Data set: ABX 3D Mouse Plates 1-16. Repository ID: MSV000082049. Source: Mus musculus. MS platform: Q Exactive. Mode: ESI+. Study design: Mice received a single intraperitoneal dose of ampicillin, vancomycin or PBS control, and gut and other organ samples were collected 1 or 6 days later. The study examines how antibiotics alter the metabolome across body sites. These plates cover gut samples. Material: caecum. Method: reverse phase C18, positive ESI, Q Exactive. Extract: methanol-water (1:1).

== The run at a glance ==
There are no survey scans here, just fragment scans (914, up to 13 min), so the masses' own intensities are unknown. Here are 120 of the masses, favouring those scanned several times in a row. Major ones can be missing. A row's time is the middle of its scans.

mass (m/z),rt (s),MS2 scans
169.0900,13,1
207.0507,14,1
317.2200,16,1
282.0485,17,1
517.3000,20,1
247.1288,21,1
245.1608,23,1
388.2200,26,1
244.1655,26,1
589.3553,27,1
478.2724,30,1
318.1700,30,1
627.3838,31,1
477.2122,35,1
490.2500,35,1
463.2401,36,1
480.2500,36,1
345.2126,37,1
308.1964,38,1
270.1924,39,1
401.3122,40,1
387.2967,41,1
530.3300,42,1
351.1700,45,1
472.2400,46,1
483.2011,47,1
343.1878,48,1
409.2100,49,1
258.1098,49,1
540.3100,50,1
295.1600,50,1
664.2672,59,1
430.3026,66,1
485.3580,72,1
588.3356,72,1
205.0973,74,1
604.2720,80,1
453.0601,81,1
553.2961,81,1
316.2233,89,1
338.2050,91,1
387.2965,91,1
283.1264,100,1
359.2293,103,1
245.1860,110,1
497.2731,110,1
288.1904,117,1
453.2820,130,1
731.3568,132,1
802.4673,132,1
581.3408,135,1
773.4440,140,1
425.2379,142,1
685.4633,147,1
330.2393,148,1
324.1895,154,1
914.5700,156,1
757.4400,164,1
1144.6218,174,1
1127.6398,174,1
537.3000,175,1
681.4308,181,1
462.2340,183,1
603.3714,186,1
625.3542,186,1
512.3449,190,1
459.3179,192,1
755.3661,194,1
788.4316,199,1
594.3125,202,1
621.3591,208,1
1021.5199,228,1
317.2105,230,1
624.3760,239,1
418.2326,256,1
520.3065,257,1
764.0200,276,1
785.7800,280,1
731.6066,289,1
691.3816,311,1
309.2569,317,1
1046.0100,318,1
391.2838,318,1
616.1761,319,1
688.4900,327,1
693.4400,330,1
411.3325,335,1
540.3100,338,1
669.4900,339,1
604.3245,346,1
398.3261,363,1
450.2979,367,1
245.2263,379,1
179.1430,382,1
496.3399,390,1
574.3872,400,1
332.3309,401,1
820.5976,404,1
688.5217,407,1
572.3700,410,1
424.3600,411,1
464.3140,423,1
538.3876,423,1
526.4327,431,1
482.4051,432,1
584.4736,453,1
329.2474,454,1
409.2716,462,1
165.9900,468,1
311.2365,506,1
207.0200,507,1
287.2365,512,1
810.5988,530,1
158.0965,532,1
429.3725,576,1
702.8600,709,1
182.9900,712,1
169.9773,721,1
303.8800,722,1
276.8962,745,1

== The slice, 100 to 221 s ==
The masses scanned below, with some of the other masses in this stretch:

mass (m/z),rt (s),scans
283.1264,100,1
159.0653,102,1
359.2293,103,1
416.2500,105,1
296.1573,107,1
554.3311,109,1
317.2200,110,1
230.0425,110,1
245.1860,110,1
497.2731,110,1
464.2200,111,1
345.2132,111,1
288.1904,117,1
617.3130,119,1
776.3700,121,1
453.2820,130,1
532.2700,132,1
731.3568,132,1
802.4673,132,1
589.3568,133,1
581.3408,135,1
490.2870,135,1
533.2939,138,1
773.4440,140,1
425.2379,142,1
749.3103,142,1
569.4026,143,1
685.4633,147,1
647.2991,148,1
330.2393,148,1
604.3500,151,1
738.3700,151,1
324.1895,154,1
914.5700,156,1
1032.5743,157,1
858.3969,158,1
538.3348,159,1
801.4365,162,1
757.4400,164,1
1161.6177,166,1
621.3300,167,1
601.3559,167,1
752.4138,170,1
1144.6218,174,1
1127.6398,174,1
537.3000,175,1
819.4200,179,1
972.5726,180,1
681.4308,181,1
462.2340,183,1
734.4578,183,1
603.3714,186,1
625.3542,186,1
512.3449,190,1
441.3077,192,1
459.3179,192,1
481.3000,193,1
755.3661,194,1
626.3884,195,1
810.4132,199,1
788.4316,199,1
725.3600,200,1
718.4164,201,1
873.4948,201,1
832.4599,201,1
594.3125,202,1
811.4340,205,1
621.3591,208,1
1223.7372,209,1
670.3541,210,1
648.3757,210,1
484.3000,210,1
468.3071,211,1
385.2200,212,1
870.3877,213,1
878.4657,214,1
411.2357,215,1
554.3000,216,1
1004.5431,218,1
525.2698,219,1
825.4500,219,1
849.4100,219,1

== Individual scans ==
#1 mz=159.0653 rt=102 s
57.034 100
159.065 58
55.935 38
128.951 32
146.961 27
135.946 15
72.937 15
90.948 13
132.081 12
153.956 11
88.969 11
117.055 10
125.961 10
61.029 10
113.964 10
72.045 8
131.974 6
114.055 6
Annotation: Best ion formula, uncertain: C7H11O4+. May be an in-source fragment.

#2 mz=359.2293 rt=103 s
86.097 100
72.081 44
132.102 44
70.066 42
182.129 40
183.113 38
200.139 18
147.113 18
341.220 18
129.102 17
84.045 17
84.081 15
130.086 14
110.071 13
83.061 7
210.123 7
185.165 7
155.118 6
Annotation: [M+H]+ of C16H30N4O5; a weak lead is Gln-Val-Leu, CC(C)CC(NC(=O)C(NC(=O)C(N)CCC(N)=O)C(C)C)C(=O)O or something close to it. Confidence 0.51.
Chance of each structure for C16H30N4O5 [M+H]+: Gln-Val-Leu, CC(C)CC(NC(=O)C(NC(=O)C(N)CCC(N)=O)C(C)C)C(=O)O, p=0.18; Gln-Val-Ile, CCC(C)C(NC(=O)C(NC(=O)C(N)CCC(N)=O)C(C)C)C(=O)O, p=0.10; Gln-Leu-Val, CC(C)CC(NC(=O)C(N)CCC(N)=O)C(=O)NC(C(=O)O)C(C)C, p=0.05; something else, p=0.67
Fragment ions: 70.066 = C4H8N+; 72.081 = C4H10N+; 83.061 = C4H7N2+; 84.045 = C4H6NO+; 84.081 = C5H10N+; 86.097 = C5H12N+; 110.071 = C5H8N3+; 130.086 = C6H12NO2+; 132.102 = C6H14NO2+; 147.113 = C6H15N2O2+; 155.118 = C8H15N2O+; 182.129 = C9H16N3O+; 183.113 = C9H15N2O2+; 185.165 = C10H21N2O+; 200.139 = C9H18N3O2+; 210.123 = C10H16N3O2+; 341.220 = C16H29N4O4+

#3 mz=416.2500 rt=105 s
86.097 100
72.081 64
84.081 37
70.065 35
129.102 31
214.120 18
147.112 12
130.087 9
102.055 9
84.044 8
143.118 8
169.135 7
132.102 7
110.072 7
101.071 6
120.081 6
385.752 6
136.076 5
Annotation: Best ion formula, uncertain: C18H34N5O6+. Confidence 0.74.
Fragment ions: 70.065 = C4H8N+; 72.081 = C4H10N+; 84.044 = C4H6NO+; 84.081 = C5H10N+; 86.097 = C5H12N+; 101.071 = C4H9N2O+; 102.055 = C4H8NO2+; 110.072 = C5H8N3+; 120.081 = C8H10N+; 130.087 = C6H12NO2+; 132.102 = C6H14NO2+; 136.076 = C8H10NO+; 143.118 = C7H15N2O+; 147.112 = C6H15N2O2+; 169.135 = C9H17N2O+

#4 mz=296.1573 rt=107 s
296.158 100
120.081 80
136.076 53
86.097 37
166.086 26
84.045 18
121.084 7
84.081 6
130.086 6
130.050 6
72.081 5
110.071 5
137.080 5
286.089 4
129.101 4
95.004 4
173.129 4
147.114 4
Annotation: Best ion formula, uncertain: C12H23N3NaO4+. This ion alone may not settle the call. Confidence 0.71.
Fragment ions: 72.081 = C4H10N+; 84.045 = C4H6NO+; 84.081 = C5H10N+; 86.097 = C5H12N+; 110.071 = C5H8N3+; 120.081 = C8H10N+; 130.050 = C5H8NO3+; 130.086 = C6H12NO2+; 136.076 = C8H10NO+; 166.086 = C9H12NO2+; 173.129 = C8H17N2O2+; 296.158 = C12H23N3NaO4+ precursor

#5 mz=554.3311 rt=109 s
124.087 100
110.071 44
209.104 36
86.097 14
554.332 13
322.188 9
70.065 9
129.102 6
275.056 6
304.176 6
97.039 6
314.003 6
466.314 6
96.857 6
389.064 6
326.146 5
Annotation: Ion C25H44N7O7+, likely [M+H]+ of C25H43N7O7; structure open. Confidence 0.75. Likely class: Polypeptides.
Fragment ions: 70.065 = C4H8N+; 86.097 = C5H12N+; 110.071 = C5H8N3+; 124.087 = C6H10N3+; 209.104 = C9H13N4O2+; 304.176 = C14H26NO6+; 322.188 = C15H24N5O3+; 326.146 = C13H20N5O5+; 466.314 = C22H40N7O4+; 554.332 = C25H44N7O7+ precursor

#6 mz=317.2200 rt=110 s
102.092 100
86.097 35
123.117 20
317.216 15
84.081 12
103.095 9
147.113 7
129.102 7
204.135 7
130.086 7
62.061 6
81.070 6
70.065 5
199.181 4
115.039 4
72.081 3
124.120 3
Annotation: Low-mass fragments fit 147.113 C6H15N2O2+, 123.117 C9H15+, 102.092 C5H12NO+, 86.097 C5H12N+, 84.081 C5H10N+, 81.070 C6H9+, 70.065 C4H8N+, 62.061 C2H8NO+. Commonly read as 86.097 (leucine or isoleucine immonium), though other structures fit. No confident formula. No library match.

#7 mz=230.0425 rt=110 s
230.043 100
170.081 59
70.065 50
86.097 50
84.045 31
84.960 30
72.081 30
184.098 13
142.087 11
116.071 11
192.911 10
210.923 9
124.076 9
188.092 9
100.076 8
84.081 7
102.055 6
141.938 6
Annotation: Best ion formula, uncertain: C10H9NNaO4+. This ion alone may not settle the call.

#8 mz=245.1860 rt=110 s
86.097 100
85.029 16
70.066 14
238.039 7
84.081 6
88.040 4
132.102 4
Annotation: [M+H]+ of C12H24N2O3; a weak lead is Leucylleucine, CC(C)CC(N)C(=O)NC(CC(C)C)C(=O)O or something close to it. Confidence 0.53. Likely class: Carboxylic acids and derivatives.
Fragment ions: 70.066 = C4H8N+; 84.081 = C5H10N+; 85.029 = C4H5O2+; 86.097 = C5H12N+

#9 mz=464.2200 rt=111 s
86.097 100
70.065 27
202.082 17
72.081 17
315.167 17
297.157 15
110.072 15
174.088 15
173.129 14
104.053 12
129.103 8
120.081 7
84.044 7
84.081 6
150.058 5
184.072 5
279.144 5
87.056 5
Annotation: Ion C18H34N5O7S+, likely [M+H]+ of C18H33N5O7S; structure open. Confidence 0.83. Likely class: Polypeptides.
Chance of each structure for C18H33N5O7S [M+H]+: CCC(C)C(NC(=O)C(CO)NC(=O)C(N)CC(N)=O)C(=O)NC(CCSC)C(=O)O (in silico), p=0.10; CSCCC(NC(=O)C(CC(C)C)NC(=O)C(CO)NC(=O)C(N)CC(N)=O)C(=O)O (in silico), p=0.06; something else, p=0.84
Fragment ions: 70.065 = C4H8N+; 72.081 = C4H10N+; 84.044 = C4H6NO+; 84.081 = C5H10N+; 86.097 = C5H12N+; 87.056 = C3H7N2O+; 104.053 = C4H10NS+; 110.072 = C5H8N3+; 120.081 = C8H10N+; 150.058 = C5H12NO2S+; 173.129 = C8H17N2O2+; 174.088 = C6H12N3O3+; 202.082 = C7H12N3O4+; 315.167 = C13H23N4O5+

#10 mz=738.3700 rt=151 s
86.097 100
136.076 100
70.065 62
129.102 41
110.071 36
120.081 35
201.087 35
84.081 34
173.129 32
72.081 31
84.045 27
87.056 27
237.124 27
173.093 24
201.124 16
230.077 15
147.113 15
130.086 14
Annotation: Low-mass fragments fit 173.129 C8H17N2O2+, 147.113 C6H15N2O2+, 136.076 C8H10NO+, 130.086 C6H12NO2+, 120.081 C8H10N+, 110.071 C5H8N3+, 87.056 C3H7N2O+, 86.097 C5H12N+, 84.081 C5H10N+, 84.045 C4H6NO+, 72.081 C4H10N+, 70.065 C4H8N+. Commonly read as 136.076 (tyrosine immonium), 120.081 (phenylalanine immonium), 110.071 (histidine immonium), though other structures fit. No confident formula. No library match.

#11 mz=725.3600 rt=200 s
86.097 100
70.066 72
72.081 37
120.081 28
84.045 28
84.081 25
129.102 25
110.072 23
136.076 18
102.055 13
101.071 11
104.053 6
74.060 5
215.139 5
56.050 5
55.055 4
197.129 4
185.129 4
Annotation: Low-mass fragments fit 136.076 C8H10NO+, 120.081 C8H10N+, 110.072 C5H8N3+, 102.055 C4H8NO2+, 101.071 C4H9N2O+, 86.097 C5H12N+, 84.081 C5H10N+, 84.045 C4H6NO+, 74.060 C3H8NO+, 72.081 C4H10N+, 70.066 C4H8N+. Commonly read as 136.076 (tyrosine immonium), 120.081 (phenylalanine immonium), 110.072 (histidine immonium), though other structures fit. No confident formula. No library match.

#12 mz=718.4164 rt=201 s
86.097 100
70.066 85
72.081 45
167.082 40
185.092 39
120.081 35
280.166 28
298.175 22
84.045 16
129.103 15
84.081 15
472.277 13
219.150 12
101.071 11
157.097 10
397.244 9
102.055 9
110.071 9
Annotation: Ion C35H56N7O9+, likely [M+H]+ of C35H55N7O9; structure open. Confidence 0.74.
Fragment ions: 70.066 = C4H8N+; 72.081 = C4H10N+; 84.045 = C4H6NO+; 84.081 = C5H10N+; 86.097 = C5H12N+; 101.071 = C4H9N2O+; 102.055 = C4H8NO2+; 110.071 = C5H8N3+; 120.081 = C8H10N+; 157.097 = C7H13N2O2+; 167.082 = C8H11N2O2+; 185.092 = C8H13N2O3+; 219.150 = C13H19N2O+; 280.166 = C14H22N3O3+; 472.277 = C21H38N5O7+

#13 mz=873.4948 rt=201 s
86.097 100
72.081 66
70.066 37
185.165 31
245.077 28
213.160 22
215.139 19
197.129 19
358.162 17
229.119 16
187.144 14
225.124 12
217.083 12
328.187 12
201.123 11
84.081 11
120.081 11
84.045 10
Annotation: Best ion formula, uncertain: C39H69N8O14+. Confidence 0.62.
Fragment ions: 70.066 = C4H8N+; 72.081 = C4H10N+; 84.045 = C4H6NO+; 84.081 = C5H10N+; 86.097 = C5H12N+; 120.081 = C8H10N+; 185.165 = C10H21N2O+; 187.144 = C9H19N2O2+; 197.129 = C10H17N2O2+; 201.123 = C9H17N2O3+; 213.160 = C11H21N2O2+; 215.139 = C10H19N2O3+; 225.124 = C11H17N2O3+; 245.077 = C9H13N2O6+

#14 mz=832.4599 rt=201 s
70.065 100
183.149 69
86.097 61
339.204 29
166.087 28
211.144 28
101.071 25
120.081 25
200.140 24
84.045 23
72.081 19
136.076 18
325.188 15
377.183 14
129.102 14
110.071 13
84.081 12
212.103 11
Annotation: Ion C39H62N9O11+, likely [M+H]+ of C39H61N9O11; structure open. Confidence 0.72. Likely class: Polypeptides. A better scan would help confirm this.
Fragment ions: 70.065 = C4H8N+; 72.081 = C4H10N+; 84.045 = C4H6NO+; 84.081 = C5H10N+; 86.097 = C5H12N+; 101.071 = C4H9N2O+; 110.071 = C5H8N3+; 120.081 = C8H10N+; 136.076 = C8H10NO+; 166.087 = C9H12NO2+; 183.149 = C10H19N2O+; 200.140 = C9H18N3O2+; 211.144 = C11H19N2O2+; 212.103 = C9H14N3O3+

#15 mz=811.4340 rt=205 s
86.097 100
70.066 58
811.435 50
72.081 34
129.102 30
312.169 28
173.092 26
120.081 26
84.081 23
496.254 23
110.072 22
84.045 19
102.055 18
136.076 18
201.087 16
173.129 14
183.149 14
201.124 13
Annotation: Ion C38H60N8NaO10+, likely [M+Na]+ of C38H60N8O10; structure open. Confidence 0.84. Likely class: Polypeptides. This ion alone may not settle the call.
Fragment ions: 70.066 = C4H8N+; 72.081 = C4H10N+; 84.045 = C4H6NO+; 84.081 = C5H10N+; 86.097 = C5H12N+; 102.055 = C4H8NO2+; 110.072 = C5H8N3+; 120.081 = C8H10N+; 136.076 = C8H10NO+; 173.092 = C7H13N2O3+; 183.149 = C10H19N2O+; 201.087 = C8H13N2O4+; 201.124 = C9H17N2O3+; 312.169 = C16H23N3NaO2+; 811.435 = C38H60N8NaO10+ precursor

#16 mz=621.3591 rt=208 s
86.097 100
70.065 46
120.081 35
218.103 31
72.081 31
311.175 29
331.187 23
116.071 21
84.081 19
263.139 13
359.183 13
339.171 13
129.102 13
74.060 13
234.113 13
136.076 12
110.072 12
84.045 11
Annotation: Low-mass fragments fit 136.076 C8H10NO+, 120.081 C8H10N+, 116.071 C5H10NO2+, 110.072 C5H8N3+, 86.097 C5H12N+, 84.081 C5H10N+, 84.045 C4H6NO+, 74.060 C3H8NO+, 72.081 C4H10N+, 70.065 C4H8N+. Commonly read as 120.081 (phenylalanine immonium), 86.097 (leucine or isoleucine immonium), 84.081 (lysine or pipecolate immonium), though other structures fit. Tentative formulas, best first: C29H53N2O12+, score 0.26. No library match.

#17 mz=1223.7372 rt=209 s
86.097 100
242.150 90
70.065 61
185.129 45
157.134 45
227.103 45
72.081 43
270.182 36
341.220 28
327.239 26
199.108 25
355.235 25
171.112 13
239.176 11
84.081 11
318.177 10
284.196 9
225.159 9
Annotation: Low-mass fragments fit 157.134 C8H17N2O+, 86.097 C5H12N+, 84.081 C5H10N+, 72.081 C4H10N+, 70.065 C4H8N+. Commonly read as 86.097 (leucine or isoleucine immonium), 70.065 (proline immonium), though other structures fit. No confident formula. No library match.

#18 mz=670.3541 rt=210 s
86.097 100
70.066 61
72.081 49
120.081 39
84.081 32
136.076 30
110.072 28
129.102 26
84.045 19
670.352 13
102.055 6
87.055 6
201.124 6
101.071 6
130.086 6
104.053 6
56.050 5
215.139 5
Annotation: Low-mass fragments fit 136.076 C8H10NO+, 130.086 C6H12NO2+, 120.081 C8H10N+, 110.072 C5H8N3+, 102.055 C4H8NO2+, 101.071 C4H9N2O+, 87.055 C3H7N2O+, 86.097 C5H12N+, 84.081 C5H10N+, 84.045 C4H6NO+, 72.081 C4H10N+, 70.066 C4H8N+, 56.050 C3H6N+. Commonly read as 136.076 (tyrosine immonium), 120.081 (phenylalanine immonium), 110.072 (histidine immonium), though other structures fit. No confident formula. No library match.

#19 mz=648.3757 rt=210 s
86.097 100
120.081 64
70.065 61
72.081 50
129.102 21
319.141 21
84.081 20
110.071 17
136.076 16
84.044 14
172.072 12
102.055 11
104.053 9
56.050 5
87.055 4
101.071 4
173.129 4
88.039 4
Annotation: Low-mass fragments fit 136.076 C8H10NO+, 120.081 C8H10N+, 110.071 C5H8N3+, 102.055 C4H8NO2+, 86.097 C5H12N+, 84.081 C5H10N+, 84.044 C4H6NO+, 72.081 C4H10N+, 70.065 C4H8N+. Commonly read as 136.076 (tyrosine immonium), 120.081 (phenylalanine immonium), 110.071 (histidine immonium), though other structures fit. No confident formula. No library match.

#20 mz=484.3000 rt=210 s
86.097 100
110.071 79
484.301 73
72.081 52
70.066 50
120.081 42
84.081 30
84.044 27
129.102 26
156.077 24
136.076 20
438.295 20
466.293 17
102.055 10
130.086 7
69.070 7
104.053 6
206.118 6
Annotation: Losses from the precursor: CH2O2 to 438.295. Low-mass fragments fit 136.076 C8H10NO+, 130.086 C6H12NO2+, 120.081 C8H10N+, 110.071 C5H8N3+, 102.055 C4H8NO2+, 86.097 C5H12N+, 84.081 C5H10N+, 84.044 C4H6NO+, 72.081 C4H10N+, 70.066 C4H8N+, 69.070 C5H9+. Commonly read as 136.076 (tyrosine immonium), 120.081 (phenylalanine immonium), 110.071 (histidine immonium), though other structures fit. Tentative formulas, best first: C24H42N3O7+, score 0.33. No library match.

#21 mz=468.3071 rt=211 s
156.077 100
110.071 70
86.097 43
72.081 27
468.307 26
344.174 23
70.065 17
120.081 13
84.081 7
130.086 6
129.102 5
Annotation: Best ion formula, uncertain: C24H42N3O6+. A better scan would help confirm this. Confidence 0.75.
Fragment ions: 70.065 = C4H8N+; 72.081 = C4H10N+; 84.081 = C5H10N+; 86.097 = C5H12N+; 110.071 = C5H8N3+; 120.081 = C8H10N+; 130.086 = C6H12NO2+; 156.077 = C6H10N3O2+; 468.307 = C24H42N3O6+ precursor

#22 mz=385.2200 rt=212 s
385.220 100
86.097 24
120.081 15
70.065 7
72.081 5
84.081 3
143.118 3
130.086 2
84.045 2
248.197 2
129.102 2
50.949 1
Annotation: Low-mass fragments fit 143.118 C7H15N2O+, 130.086 C6H12NO2+, 120.081 C8H10N+, 86.097 C5H12N+, 84.081 C5H10N+, 84.045 C4H6NO+, 72.081 C4H10N+, 70.065 C4H8N+. Commonly read as 120.081 (phenylalanine immonium), 86.097 (leucine or isoleucine immonium), 70.065 (proline immonium), though other structures fit. Tentative formulas, best first: C16H29N6O5+, score 0.09. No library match.

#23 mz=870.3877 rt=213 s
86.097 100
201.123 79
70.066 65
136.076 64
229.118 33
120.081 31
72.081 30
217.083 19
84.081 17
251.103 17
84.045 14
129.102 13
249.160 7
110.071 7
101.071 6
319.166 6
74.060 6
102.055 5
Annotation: Best ion formula, uncertain: C38H60N7O14S+. Confidence 0.65.
Fragment ions: 70.066 = C4H8N+; 72.081 = C4H10N+; 74.060 = C3H8NO+; 84.045 = C4H6NO+; 84.081 = C5H10N+; 86.097 = C5H12N+; 101.071 = C4H9N2O+; 102.055 = C4H8NO2+; 110.071 = C5H8N3+; 120.081 = C8H10N+; 136.076 = C8H10NO+; 201.123 = C9H17N2O3+; 229.118 = C10H17N2O4+; 249.160 = C14H21N2O2+

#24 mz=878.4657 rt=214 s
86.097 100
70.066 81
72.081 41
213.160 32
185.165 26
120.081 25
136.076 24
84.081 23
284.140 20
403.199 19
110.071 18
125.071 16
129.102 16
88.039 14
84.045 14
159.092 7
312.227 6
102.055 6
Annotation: Low-mass fragments fit 159.092 C10H11N2+, 136.076 C8H10NO+, 125.071 C6H9N2O+, 120.081 C8H10N+, 110.071 C5H8N3+, 102.055 C4H8NO2+, 88.039 C3H6NO2+, 86.097 C5H12N+, 84.081 C5H10N+, 84.045 C4H6NO+, 72.081 C4H10N+, 70.066 C4H8N+. Commonly read as 136.076 (tyrosine immonium), 120.081 (phenylalanine immonium), 110.071 (histidine immonium), though other structures fit. No confident formula. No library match.

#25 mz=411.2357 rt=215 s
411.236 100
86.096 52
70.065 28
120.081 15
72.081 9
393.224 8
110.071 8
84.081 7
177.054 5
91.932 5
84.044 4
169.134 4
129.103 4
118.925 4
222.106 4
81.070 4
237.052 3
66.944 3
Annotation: Low-mass fragments fit 169.134 C9H17N2O+, 120.081 C8H10N+, 110.071 C5H8N3+, 86.096 C5H12N+, 84.081 C5H10N+, 84.044 C4H6NO+, 81.070 C6H9+, 72.081 C4H10N+, 70.065 C4H8N+. Commonly read as 120.081 (phenylalanine immonium), 86.096 (leucine or isoleucine immonium), 70.065 (proline immonium), though other structures fit. Tentative formulas, best first: C18H31N6O5+, score 0.20. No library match.

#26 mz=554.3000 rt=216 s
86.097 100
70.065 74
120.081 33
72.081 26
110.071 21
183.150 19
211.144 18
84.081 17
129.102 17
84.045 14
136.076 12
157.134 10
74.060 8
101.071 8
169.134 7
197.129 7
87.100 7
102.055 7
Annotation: Low-mass fragments fit 169.134 C9H17N2O+, 157.134 C8H17N2O+, 120.081 C8H10N+, 110.071 C5H8N3+, 102.055 C4H8NO2+, 101.071 C4H9N2O+, 86.097 C5H12N+, 84.081 C5H10N+, 84.045 C4H6NO+, 74.060 C3H8NO+, 72.081 C4H10N+, 70.065 C4H8N+. Commonly read as 120.081 (phenylalanine immonium), 110.071 (histidine immonium), 86.097 (leucine or isoleucine immonium), though other structures fit. No confident formula. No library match.

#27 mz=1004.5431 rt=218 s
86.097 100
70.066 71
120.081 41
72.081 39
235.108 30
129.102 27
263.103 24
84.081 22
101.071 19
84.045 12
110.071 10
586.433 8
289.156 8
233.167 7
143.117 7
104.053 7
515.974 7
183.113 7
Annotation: Low-mass fragments fit 120.081 C8H10N+, 110.071 C5H8N3+, 101.071 C4H9N2O+, 86.097 C5H12N+, 84.081 C5H10N+, 84.045 C4H6NO+, 72.081 C4H10N+, 70.066 C4H8N+. Commonly read as 120.081 (phenylalanine immonium), 86.097 (leucine or isoleucine immonium), 84.081 (lysine or pipecolate immonium), though other structures fit. No confident formula. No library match.

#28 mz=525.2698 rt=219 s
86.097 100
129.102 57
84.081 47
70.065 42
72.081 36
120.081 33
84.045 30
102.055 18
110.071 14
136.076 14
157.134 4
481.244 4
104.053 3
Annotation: Best ion formula, uncertain: C26H38N4NaO6+. Confidence 0.65.
Fragment ions: 70.065 = C4H8N+; 72.081 = C4H10N+; 84.045 = C4H6NO+; 84.081 = C5H10N+; 86.097 = C5H12N+; 102.055 = C4H8NO2+; 110.071 = C5H8N3+; 120.081 = C8H10N+; 136.076 = C8H10NO+; 157.134 = C8H17N2O+

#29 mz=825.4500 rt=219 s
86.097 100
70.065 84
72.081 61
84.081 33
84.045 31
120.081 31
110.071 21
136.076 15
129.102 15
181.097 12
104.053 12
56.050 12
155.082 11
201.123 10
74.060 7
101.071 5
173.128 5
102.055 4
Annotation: Best ion formula, uncertain: C41H61N8O10+. A better scan would help confirm this. Confidence 0.76.
Fragment ions: 56.050 = C3H6N+; 70.065 = C4H8N+; 72.081 = C4H10N+; 74.060 = C3H8NO+; 84.045 = C4H6NO+; 84.081 = C5H10N+; 86.097 = C5H12N+; 101.071 = C4H9N2O+; 102.055 = C4H8NO2+; 110.071 = C5H8N3+; 120.081 = C8H10N+; 136.076 = C8H10NO+; 155.082 = C7H11N2O2+; 173.128 = C8H17N2O2+; 181.097 = C9H13N2O2+; 201.123 = C9H17N2O3+

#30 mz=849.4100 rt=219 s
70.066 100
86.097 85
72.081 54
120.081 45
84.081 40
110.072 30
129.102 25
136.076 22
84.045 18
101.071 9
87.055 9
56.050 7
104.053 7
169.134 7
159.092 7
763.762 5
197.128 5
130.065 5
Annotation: Best ion formula, uncertain: C37H62KN8O12+. This ion alone may not settle the call. Confidence 0.52.
Fragment ions: 56.050 = C3H6N+; 70.066 = C4H8N+; 72.081 = C4H10N+; 84.045 = C4H6NO+; 84.081 = C5H10N+; 86.097 = C5H12N+; 87.055 = C3H7N2O+; 101.071 = C4H9N2O+; 110.072 = C5H8N3+; 120.081 = C8H10N+; 130.065 = C9H8N+; 136.076 = C8H10NO+; 159.092 = C10H11N2+; 169.134 = C9H17N2O+; 197.128 = C10H17N2O2+

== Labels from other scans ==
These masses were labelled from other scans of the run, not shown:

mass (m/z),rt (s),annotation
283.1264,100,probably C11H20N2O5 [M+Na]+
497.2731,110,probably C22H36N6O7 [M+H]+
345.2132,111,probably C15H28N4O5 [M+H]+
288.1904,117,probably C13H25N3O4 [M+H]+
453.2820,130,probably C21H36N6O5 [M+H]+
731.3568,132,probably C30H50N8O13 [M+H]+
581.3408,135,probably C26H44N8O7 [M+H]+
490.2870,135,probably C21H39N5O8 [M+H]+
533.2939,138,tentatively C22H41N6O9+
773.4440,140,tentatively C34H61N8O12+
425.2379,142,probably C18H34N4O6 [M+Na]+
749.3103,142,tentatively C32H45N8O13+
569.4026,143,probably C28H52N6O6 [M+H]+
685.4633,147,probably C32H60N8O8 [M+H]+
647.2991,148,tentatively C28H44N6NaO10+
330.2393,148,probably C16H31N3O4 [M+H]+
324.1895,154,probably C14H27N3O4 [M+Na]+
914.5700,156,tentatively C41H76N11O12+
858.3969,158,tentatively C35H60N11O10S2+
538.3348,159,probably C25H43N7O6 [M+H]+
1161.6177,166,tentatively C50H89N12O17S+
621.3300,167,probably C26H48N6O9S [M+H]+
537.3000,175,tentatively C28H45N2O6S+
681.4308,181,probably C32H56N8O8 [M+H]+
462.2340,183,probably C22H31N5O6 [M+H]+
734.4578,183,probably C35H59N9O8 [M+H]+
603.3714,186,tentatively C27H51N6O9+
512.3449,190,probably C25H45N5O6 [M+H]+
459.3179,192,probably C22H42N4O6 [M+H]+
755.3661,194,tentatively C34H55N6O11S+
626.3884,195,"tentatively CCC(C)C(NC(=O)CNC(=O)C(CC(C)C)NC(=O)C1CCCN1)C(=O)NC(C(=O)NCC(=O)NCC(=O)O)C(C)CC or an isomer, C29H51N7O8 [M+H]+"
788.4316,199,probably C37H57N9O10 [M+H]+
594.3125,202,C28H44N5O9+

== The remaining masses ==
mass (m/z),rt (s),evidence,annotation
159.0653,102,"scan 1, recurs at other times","tentatively C7H11O4+ (perhaps background, or a peak's tail)"
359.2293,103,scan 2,"tentatively Gln-Val-Leu or an isomer, C16H30N4O5 [M+H]+"
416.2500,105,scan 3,tentatively C18H34N5O6+
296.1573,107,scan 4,tentatively C12H23N3NaO4+
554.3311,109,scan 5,probably C25H43N7O7 [M+H]+
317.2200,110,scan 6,unknown
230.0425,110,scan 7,tentatively C10H9NNaO4+
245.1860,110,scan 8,"tentatively Leucylleucine or an isomer, C12H24N2O3 [M+H]+"
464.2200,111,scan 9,probably C18H33N5O7S [M+H]+
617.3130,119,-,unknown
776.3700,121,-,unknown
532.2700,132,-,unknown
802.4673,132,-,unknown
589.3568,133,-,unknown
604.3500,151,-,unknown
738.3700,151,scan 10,unknown
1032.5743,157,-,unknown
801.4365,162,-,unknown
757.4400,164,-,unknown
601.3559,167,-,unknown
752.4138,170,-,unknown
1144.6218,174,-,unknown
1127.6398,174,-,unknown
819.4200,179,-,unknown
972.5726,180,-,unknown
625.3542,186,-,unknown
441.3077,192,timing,probably [M+H-H2O]+ of the molecule that gives 459.3179 (C22H42N4O6)
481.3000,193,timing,probably [M+Na]+ of the molecule that gives 459.3179 (C22H42N4O6)
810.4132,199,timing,probably [M+Na]+ of the molecule that gives 788.4316 (C37H57N9O10)
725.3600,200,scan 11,unknown
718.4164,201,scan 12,probably C35H55N7O9 [M+H]+
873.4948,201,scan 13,tentatively C39H69N8O14+
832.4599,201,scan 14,probably C39H61N9O11 [M+H]+
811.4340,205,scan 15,probably C38H60N8O10 [M+Na]+
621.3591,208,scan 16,unknown
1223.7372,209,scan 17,unknown
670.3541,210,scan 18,unknown
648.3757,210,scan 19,unknown
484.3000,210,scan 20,unknown
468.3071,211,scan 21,tentatively C24H42N3O6+
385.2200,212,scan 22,unknown
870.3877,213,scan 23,tentatively C38H60N7O14S+
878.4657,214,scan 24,unknown
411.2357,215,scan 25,unknown
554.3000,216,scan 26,unknown
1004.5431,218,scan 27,unknown
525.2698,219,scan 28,tentatively C26H38N4NaO6+
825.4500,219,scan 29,tentatively C41H61N8O10+
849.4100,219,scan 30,tentatively C37H62KN8O12+

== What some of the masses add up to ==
- At 192 s, 3 masses probably come from one molecule, C22H42N4O6: 459.3179 [M+H]+, 481.3000 [M+Na]+ and 441.3077 [M+H-H2O]+.
- At 199 s, 2 masses probably come from one molecule, C37H57N9O10: 788.4316 [M+H]+ and 810.4132 [M+Na]+.